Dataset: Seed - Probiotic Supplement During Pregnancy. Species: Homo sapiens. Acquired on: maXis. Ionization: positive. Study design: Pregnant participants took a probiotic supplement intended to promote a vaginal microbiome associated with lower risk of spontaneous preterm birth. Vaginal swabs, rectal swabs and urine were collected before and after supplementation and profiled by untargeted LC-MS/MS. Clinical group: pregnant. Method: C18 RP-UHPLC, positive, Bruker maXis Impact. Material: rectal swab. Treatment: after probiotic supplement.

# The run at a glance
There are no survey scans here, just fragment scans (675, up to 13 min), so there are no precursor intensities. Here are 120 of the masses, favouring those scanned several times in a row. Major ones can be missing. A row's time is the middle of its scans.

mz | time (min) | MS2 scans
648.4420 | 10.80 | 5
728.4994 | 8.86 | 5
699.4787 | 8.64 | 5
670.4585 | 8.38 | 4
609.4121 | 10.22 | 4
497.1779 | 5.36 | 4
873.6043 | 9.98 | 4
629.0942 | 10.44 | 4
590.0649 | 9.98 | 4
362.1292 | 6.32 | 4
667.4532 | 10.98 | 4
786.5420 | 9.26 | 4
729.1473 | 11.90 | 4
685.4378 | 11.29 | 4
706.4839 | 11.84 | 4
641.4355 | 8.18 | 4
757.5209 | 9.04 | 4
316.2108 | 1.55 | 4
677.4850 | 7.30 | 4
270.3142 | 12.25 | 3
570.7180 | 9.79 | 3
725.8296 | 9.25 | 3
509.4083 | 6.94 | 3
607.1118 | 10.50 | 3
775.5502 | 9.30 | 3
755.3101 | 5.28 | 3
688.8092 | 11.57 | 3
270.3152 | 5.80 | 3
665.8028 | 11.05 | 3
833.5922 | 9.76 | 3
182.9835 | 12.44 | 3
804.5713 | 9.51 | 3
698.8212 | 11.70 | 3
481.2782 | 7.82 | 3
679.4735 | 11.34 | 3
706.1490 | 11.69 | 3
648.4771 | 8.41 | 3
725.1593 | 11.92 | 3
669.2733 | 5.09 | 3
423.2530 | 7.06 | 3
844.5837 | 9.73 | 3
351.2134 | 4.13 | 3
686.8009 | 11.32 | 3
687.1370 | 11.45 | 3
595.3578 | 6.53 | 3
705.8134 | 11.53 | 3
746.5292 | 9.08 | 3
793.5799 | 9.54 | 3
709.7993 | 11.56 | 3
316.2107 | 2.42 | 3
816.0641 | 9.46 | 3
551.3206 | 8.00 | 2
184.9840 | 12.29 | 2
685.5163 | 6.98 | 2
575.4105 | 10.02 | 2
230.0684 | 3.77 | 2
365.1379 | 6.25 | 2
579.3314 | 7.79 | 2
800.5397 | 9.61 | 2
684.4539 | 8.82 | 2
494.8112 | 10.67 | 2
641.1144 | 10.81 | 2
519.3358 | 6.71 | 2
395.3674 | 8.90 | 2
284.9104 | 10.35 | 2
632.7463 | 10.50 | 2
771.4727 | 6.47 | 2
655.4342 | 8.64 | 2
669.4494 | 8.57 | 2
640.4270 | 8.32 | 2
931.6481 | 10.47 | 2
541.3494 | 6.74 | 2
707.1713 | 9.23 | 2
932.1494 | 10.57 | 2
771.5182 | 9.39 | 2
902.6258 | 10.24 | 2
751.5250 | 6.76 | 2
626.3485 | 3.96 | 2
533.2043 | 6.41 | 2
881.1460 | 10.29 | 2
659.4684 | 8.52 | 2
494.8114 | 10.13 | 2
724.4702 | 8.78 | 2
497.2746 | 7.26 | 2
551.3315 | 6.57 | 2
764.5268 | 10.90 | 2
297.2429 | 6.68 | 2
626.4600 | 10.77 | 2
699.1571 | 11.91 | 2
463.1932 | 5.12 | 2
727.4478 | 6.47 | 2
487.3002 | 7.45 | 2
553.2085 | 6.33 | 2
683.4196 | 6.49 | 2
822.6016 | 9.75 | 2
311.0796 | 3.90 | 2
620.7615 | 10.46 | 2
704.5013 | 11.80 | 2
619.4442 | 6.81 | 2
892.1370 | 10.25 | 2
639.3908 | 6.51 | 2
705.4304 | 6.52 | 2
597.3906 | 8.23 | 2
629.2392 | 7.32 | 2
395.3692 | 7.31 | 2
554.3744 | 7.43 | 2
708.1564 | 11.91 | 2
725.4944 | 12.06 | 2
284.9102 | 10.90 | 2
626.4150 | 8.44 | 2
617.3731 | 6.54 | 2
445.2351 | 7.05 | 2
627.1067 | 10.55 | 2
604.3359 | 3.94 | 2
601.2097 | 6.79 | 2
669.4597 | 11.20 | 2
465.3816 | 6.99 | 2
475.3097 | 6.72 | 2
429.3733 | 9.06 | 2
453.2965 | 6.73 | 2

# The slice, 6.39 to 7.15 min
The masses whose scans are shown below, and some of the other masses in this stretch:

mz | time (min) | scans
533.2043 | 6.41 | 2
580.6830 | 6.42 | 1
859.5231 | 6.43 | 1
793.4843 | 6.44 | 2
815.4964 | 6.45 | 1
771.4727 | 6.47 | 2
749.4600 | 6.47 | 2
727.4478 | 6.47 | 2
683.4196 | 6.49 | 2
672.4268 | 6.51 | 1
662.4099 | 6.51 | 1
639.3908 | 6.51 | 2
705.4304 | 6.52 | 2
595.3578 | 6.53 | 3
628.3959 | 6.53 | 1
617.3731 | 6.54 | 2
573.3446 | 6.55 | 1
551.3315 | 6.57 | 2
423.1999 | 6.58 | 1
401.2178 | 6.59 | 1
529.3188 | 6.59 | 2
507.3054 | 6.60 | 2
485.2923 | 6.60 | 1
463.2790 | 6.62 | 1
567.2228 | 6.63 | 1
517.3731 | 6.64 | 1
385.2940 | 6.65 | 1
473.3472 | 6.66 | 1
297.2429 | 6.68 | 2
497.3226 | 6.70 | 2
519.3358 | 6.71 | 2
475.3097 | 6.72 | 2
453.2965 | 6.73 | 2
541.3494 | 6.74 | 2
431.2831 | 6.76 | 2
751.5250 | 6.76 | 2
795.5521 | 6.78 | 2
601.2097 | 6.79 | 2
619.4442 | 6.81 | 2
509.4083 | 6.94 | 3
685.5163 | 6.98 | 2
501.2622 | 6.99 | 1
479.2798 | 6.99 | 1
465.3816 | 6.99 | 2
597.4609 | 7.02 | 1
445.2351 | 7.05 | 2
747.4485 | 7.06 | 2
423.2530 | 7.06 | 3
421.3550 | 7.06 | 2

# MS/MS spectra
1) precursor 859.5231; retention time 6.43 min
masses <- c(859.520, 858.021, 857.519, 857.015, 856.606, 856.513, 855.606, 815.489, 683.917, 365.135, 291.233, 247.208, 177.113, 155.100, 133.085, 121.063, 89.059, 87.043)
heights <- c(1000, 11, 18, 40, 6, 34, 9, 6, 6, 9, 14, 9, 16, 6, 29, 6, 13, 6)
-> By mass alone: 89.059 C4H9O2+, 87.043 C4H7O2+.

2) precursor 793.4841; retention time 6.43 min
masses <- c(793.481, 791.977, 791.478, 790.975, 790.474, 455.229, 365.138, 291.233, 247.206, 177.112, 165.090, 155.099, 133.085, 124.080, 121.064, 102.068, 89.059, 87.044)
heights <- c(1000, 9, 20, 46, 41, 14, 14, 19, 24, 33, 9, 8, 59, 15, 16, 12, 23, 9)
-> By mass alone: 89.059 C4H9O2+, 87.044 C4H7O2+.

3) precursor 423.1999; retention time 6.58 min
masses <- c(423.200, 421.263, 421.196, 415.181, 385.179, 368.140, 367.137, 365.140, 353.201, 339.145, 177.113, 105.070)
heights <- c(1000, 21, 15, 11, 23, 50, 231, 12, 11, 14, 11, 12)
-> Ion C20H32NaO8+, likely [M+Na]+ of C20H32O8; structure open. This ion alone may not settle the call. (p = 0.85).
Peak assignments: 367.137 C16H24NaO8+ | 177.113 C8H17O4+ | 105.070 C8H9+

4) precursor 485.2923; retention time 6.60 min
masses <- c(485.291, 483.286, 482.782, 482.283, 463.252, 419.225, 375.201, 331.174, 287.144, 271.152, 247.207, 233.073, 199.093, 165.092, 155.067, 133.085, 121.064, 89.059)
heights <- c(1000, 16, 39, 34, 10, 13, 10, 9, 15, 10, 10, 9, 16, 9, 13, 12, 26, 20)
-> Best ion formula, uncertain: C22H46O9P+. A better scan would help confirm this.

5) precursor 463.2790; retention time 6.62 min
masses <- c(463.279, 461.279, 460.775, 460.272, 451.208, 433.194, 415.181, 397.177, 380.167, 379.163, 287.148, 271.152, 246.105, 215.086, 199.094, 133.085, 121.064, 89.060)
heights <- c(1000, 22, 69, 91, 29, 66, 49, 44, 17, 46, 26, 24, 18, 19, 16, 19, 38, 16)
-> By mass alone: 89.060 C4H9O2+.

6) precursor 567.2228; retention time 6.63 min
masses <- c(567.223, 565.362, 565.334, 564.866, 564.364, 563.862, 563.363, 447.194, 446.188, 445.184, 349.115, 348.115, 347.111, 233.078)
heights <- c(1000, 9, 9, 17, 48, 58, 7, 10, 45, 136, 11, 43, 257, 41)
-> Best ion formula, uncertain: C29H36NaO10+. A better scan would help confirm this. (p = 0.73).
Peak assignments: 567.223 C29H36NaO10+ precursor | 233.078 C11H14NaO4+

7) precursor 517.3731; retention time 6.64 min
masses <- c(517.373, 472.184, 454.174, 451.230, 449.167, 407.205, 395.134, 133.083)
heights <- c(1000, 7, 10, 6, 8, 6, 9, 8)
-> The ion is C26H54NaO8+. This ion alone may not settle the call.

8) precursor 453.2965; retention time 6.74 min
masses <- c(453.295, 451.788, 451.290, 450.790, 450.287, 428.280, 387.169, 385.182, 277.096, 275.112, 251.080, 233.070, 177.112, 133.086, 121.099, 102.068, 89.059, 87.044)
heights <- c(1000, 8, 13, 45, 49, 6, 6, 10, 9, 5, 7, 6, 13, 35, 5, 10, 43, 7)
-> By mass alone: 89.059 C4H9O2+, 87.044 C4H7O2+.

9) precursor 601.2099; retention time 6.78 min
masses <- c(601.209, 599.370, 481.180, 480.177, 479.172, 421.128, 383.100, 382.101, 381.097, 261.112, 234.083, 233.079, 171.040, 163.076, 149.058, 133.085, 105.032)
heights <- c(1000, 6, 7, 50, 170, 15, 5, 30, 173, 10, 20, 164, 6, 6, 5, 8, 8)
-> Formula candidates: C22H37N2O17+, score 0.11.

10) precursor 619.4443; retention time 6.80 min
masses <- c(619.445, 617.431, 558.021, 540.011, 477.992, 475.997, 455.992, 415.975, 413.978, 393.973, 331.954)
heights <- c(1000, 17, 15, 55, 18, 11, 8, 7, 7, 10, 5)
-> Best ion formula, uncertain: C31H64NaO10+. This ion alone may not settle the call.

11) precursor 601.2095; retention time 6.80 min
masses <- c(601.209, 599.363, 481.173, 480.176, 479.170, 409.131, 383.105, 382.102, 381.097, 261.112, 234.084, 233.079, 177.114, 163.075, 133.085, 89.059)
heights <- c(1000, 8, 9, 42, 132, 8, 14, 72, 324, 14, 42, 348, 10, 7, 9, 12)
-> Formula candidates: C22H37N2O17+, score 0.08.

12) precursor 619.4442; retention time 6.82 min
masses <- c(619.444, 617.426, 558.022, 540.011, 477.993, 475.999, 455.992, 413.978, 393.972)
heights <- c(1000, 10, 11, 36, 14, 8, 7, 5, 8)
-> Best ion formula, uncertain: C31H64NaO10+. This ion alone may not settle the call.

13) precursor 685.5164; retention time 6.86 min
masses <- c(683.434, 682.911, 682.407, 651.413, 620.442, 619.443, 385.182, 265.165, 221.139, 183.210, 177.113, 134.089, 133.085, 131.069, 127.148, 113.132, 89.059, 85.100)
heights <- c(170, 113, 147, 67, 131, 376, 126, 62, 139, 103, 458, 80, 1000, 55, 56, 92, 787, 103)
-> Ion C35H73O12+, likely [M+H]+ of C35H72O12; structure open. (p = 0.87).
Peak assignments: 619.443 C33H63O10+ | 265.165 C12H25O6+ | 221.139 C10H21O5+ | 183.210 C13H27+ | 177.113 C8H17O4+ | 133.085 C6H13O3+ | 131.069 C6H11O3+ | 127.148 C9H19+ | 113.132 C8H17+ | 89.059 C4H9O2+ | 85.100 C6H13+
Structure candidates for C35H72O12 [M+H]+, most likely first: CCCCCCCCCCCCCOCCOCCOCCOCCOCCOCCOCCOCCOCCOCCOCCO: 42% | CC(C)CCCCCCCCCCOCCOCCOCCOCCOCCOCCOCCOCCOCCOCCOCCO: 5% | something else: 53%

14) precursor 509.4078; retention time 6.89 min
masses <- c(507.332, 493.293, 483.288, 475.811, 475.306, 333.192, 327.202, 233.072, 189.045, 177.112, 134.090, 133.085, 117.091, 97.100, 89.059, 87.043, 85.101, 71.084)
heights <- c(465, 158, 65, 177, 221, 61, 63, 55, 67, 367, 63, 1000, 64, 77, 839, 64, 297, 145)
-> Best ion formula, uncertain: C27H57O8+. (p = 0.51).
Peak assignments: 327.202 C14H31O8+ | 117.091 C6H13O2+ | 97.100 C7H13+ | 87.043 C4H7O2+ | 85.101 C6H13+ | 71.084 C5H11+
Structure candidates for C27H56O8 [M+H]+, most likely first: CCCCCCCCCCCCCOCCOCCOCCOCCOCCOCCOCCO: 18% | CC(C)CCCCCCCCCCOCCOCCOCCOCCOCCOCCOCCO: 9% | something else: 73%

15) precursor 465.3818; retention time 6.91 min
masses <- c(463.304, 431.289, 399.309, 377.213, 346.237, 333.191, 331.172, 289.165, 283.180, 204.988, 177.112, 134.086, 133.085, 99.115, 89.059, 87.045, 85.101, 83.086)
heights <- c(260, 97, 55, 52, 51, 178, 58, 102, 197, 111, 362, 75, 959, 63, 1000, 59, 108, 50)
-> Ion C25H53O7+, likely [M+H]+ of C25H52O7; structure open. A better scan would help confirm this. (p = 0.89).
Peak assignments: 399.309 C23H43O5+ | 87.045 C4H7O2+ | 85.101 C6H13+ | 83.086 C6H11+
Structure candidates for C25H52O7 [M+H]+, most likely first: CCCCCCCCCCCCCOCCOCCOCCOCCOCCOCCO: 27% | CC(C)CCCCCCCCCCOCCOCCOCCOCCOCCOCCO: 4% | something else: 69%

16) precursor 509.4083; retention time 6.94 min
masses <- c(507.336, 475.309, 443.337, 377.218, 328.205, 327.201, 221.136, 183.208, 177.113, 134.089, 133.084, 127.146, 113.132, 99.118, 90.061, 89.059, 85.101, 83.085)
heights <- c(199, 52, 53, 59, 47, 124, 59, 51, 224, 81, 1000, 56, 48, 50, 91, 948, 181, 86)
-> Best ion formula, uncertain: C27H57O8+. (p = 0.52).
Peak assignments: 443.337 C25H47O6+ | 327.201 C14H31O8+ | 113.132 C8H17+ | 99.118 C7H15+ | 85.101 C6H13+ | 83.085 C6H11+
Structure candidates for C27H56O8 [M+H]+, most likely first: CCCCCCCCCCCCCOCCOCCOCCOCCOCCOCCOCCO: 21% | CC(C)CCCCCCCCCCOCCOCCOCCOCCOCCOCCOCCO: 4% | something else: 75%

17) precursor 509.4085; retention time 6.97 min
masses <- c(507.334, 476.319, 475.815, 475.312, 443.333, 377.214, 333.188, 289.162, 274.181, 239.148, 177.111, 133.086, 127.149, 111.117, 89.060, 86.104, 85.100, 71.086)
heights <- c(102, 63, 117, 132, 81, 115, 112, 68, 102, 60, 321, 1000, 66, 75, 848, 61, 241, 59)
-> Best ion formula, uncertain: C27H57O8+. (p = 0.51).
Peak assignments: 443.333 C25H47O6+ | 239.148 C10H23O6+ | 127.149 C9H19+ | 111.117 C8H15+ | 85.100 C6H13+ | 71.086 C5H11+
Structure candidates for C27H56O8 [M+H]+, most likely first: CCCCCCCCCCCCCOCCOCCOCCOCCOCCOCCOCCO: 18% | CC(C)CCCCCCCCCCOCCOCCOCCOCCOCCOCCOCCO: 9% | something else: 73%

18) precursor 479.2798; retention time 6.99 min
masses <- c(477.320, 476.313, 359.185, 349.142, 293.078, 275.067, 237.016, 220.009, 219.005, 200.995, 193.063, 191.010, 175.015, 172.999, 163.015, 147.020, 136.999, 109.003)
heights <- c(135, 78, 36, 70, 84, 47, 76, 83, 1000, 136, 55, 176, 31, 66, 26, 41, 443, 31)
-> Formula candidates: C23H44O8P+, score 0.33.

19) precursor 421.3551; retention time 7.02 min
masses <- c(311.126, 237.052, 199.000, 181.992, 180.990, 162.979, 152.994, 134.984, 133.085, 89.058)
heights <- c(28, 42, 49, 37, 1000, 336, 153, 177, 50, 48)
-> Best ion formula, uncertain: C23H49O6+. Some main peaks are unassigned, so the spectrum may be mixed.

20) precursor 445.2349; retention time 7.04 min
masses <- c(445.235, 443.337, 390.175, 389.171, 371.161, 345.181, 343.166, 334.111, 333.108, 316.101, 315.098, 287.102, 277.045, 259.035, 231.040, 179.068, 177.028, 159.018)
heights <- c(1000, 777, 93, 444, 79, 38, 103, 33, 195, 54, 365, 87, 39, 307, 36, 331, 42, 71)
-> Best ion formula, uncertain: C20H39NaO7P+. (p = 0.90).
Peak assignments: 445.235 C20H39NaO7P+ precursor | 389.171 C16H31NaO7P+ | 371.161 C16H29NaO6P+ | 333.108 C12H23NaO7P+ | 315.098 C12H21NaO6P+ | 287.102 C11H21NaO5P+ | 277.045 C8H15NaO7P+ | 259.035 C8H13NaO6P+ | 179.068 C8H12NaO3+ | 177.028 C4H11NaO4P+ | 159.018 C4H9NaO3P+

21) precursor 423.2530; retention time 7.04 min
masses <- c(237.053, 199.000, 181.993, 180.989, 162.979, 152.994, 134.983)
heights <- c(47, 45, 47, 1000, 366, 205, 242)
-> [M+H]+ of C20H39O7P; best candidate, uncertain: dibutyl 2-dibutoxyphosphorylbutanedioate, CCCCOC(=O)CC(C(=O)OCCCC)P(=O)(OCCCC)OCCCC. (p = 0.64). Class: Organic phosphonic acids and derivatives.
Peak assignments: 237.053 C8H14O6P+ | 199.000 C4H8O7P+ | 180.989 C4H6O6P+ | 162.979 C4H4O5P+ | 152.994 C3H6O5P+ | 134.983 C3H4O4P+
Structure candidates for C20H39O7P [M+H]+, most likely first: dibutyl 2-dibutoxyphosphorylbutanedioate, CCCCOC(=O)CC(C(=O)OCCCC)P(=O)(OCCCC)OCCCC: 64% | something else: 36%

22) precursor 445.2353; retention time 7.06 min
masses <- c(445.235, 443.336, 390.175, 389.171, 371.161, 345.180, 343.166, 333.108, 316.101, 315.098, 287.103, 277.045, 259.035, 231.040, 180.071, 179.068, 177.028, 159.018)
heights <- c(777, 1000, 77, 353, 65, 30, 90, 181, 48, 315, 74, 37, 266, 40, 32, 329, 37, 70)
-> Appears at about the same time as scan 21, and the two masses fit one molecule, C20H39O7P, as [M+H]+ there and [M+Na]+ here. So this ion is probably C20H39NaO7P+.
Peak assignments: 445.235 C20H39NaO7P+ precursor | 389.171 C16H31NaO7P+ | 371.161 C16H29NaO6P+ | 333.108 C12H23NaO7P+ | 315.098 C12H21NaO6P+ | 287.103 C11H21NaO5P+ | 259.035 C8H13NaO6P+ | 179.068 C8H12NaO3+ | 159.018 C4H9NaO3P+

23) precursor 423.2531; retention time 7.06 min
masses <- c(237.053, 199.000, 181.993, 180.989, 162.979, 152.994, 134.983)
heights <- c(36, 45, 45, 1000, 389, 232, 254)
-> [M+H]+ of C20H39O7P; best candidate, uncertain: dibutyl 2-dibutoxyphosphorylbutanedioate, CCCCOC(=O)CC(C(=O)OCCCC)P(=O)(OCCCC)OCCCC. (p = 0.64).
Peak assignments: 199.000 C4H8O7P+ | 180.989 C4H6O6P+ | 162.979 C4H4O5P+ | 152.994 C3H6O5P+ | 134.983 C3H4O4P+
Structure candidates for C20H39O7P [M+H]+, most likely first: dibutyl 2-dibutoxyphosphorylbutanedioate, CCCCOC(=O)CC(C(=O)OCCCC)P(=O)(OCCCC)OCCCC: 64% | something else: 36%

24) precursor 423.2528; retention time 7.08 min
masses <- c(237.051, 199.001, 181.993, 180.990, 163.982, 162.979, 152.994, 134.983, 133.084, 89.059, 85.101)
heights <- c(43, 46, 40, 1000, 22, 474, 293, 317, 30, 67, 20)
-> [M+H]+ of C20H39O7P; best candidate, uncertain: dibutyl 2-dibutoxyphosphorylbutanedioate, CCCCOC(=O)CC(C(=O)OCCCC)P(=O)(OCCCC)OCCCC. A better scan would help confirm this. (p = 0.58).
Peak assignments: 237.051 C8H14O6P+ | 180.990 C4H6O6P+ | 162.979 C4H4O5P+ | 152.994 C3H6O5P+ | 134.983 C3H4O4P+ | 89.059 C4H9O2+
Structure candidates for C20H39O7P [M+H]+, most likely first: dibutyl 2-dibutoxyphosphorylbutanedioate, CCCCOC(=O)CC(C(=O)OCCCC)P(=O)(OCCCC)OCCCC: 58% | something else: 42%

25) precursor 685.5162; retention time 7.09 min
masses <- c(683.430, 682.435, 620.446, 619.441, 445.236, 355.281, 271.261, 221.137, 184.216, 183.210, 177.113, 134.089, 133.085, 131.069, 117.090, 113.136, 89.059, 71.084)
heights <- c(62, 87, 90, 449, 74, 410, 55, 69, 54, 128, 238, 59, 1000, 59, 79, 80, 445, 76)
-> Best ion formula, uncertain: C35H73O12+. A better scan would help confirm this. (p = 0.68).
Peak assignments: 619.441 C33H63O10+ | 355.281 C21H39O4+ | 271.261 C17H35O2+ | 221.137 C10H21O5+ | 183.210 C13H27+ | 177.113 C8H17O4+ | 133.085 C6H13O3+ | 131.069 C6H11O3+ | 117.090 C6H13O2+ | 89.059 C4H9O2+
Structure candidates for C35H72O12 [M+H]+, most likely first: CCCCCCCCCCCCCOCCOCCOCCOCCOCCOCCOCCOCCOCCOCCOCCO: 27% | CC(C)CCCCCCCCCCOCCOCCOCCOCCOCCOCCOCCOCCOCCOCCOCCO: 3% | something else: 70%

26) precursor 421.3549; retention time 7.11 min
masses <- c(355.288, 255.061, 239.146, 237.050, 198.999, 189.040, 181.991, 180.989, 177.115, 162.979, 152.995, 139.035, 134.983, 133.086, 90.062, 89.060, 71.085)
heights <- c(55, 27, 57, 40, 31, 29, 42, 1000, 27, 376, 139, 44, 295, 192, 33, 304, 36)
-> Best ion formula, uncertain: C23H49O6+. Some main peaks are unassigned, so the spectrum may be mixed.

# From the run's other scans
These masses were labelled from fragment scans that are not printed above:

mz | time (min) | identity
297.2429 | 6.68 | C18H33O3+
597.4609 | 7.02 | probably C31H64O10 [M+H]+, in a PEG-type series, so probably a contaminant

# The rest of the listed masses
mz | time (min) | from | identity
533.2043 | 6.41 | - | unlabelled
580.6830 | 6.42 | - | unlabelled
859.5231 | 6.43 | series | likely an ethoxylated polymer, in a series 44.026 Da apart in neutral mass
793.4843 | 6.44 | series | likely an ethoxylated polymer, in a series 44.026 Da apart in neutral mass
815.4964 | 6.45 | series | likely an ethoxylated polymer, in a series 44.026 Da apart in neutral mass
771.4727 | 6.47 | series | likely an ethoxylated polymer, in a series 44.026 Da apart in neutral mass
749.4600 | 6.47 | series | likely an ethoxylated polymer, in a series 44.026 Da apart in neutral mass
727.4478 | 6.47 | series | likely an ethoxylated polymer, in a series 44.026 Da apart in neutral mass
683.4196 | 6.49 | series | likely an ethoxylated polymer, in a series 44.026 Da apart in neutral mass
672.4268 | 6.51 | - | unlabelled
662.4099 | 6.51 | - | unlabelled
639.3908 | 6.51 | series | likely an ethoxylated polymer, in a series 44.026 Da apart in neutral mass
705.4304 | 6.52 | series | likely an ethoxylated polymer, in a series 44.026 Da apart in neutral mass
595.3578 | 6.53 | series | likely an ethoxylated polymer, in a series 44.026 Da apart in neutral mass
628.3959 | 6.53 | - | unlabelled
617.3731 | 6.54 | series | likely an ethoxylated polymer, in a series 44.026 Da apart in neutral mass
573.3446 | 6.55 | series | likely an ethoxylated polymer, in a series 44.026 Da apart in neutral mass
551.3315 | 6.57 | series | likely an ethoxylated polymer, in a series 44.026 Da apart in neutral mass
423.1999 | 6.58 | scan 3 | probably C20H32O8 [M+Na]+
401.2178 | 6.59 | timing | probably [M+H]+ of the molecule that gives 423.1999 (C20H32O8)
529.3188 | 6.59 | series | likely an ethoxylated polymer, in a series 44.026 Da apart in neutral mass
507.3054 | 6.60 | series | likely an ethoxylated polymer, in a series 44.026 Da apart in neutral mass
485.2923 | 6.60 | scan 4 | tentatively C22H46O9P+, in a PEG-type series, so probably a contaminant
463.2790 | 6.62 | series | likely an ethoxylated polymer, in a series 44.026 Da apart in neutral mass
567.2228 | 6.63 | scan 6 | tentatively C29H36NaO10+
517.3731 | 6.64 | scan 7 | probably C26H54NaO8+
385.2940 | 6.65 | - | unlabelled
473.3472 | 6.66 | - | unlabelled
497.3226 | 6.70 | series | likely an ethoxylated polymer, in a series 44.026 Da apart in neutral mass
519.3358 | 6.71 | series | likely an ethoxylated polymer, in a series 44.026 Da apart in neutral mass
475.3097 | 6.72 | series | likely an ethoxylated polymer, in a series 44.026 Da apart in neutral mass
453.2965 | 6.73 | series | likely an ethoxylated polymer, in a series 44.026 Da apart in neutral mass
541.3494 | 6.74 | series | likely an ethoxylated polymer, in a series 44.026 Da apart in neutral mass
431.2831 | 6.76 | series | likely an ethoxylated polymer, in a series 44.026 Da apart in neutral mass
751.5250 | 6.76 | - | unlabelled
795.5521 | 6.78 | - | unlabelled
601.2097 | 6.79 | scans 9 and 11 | unlabelled
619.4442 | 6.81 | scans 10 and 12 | tentatively C31H64NaO10+
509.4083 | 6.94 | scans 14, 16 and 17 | tentatively C27H57O8+, in a PEG-type series, so probably a contaminant
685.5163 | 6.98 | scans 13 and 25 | probably C35H72O12 [M+H]+
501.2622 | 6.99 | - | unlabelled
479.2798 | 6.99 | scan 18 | unlabelled
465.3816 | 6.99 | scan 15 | probably C25H52O7 [M+H]+, in a PEG-type series, so probably a contaminant
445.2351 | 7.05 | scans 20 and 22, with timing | probably [M+Na]+ of the molecule that gives 423.2530 (tentatively dibutyl 2-dibutoxyphosphorylbutanedioate), usually a lab contaminant
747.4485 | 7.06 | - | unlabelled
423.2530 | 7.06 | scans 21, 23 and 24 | tentatively dibutyl 2-dibutoxyphosphorylbutanedioate, C20H39O7P [M+H]+, usually a lab contaminant
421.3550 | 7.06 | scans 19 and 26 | tentatively C23H49O6+ (the spectrum may be mixed), in a PEG-type series, so probably a contaminant

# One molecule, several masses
- At 6.58 min, 2 masses probably come from one molecule, C20H32O8: 423.1999 [M+Na]+ and 401.2178 [M+H]+.
- At 7.06 min, 2 masses probably come from one molecule, tentatively dibutyl 2-dibutoxyphosphorylbutanedioate (C20H39O7P), usually a lab contaminant: 423.2530 [M+H]+ and 445.2351 [M+Na]+.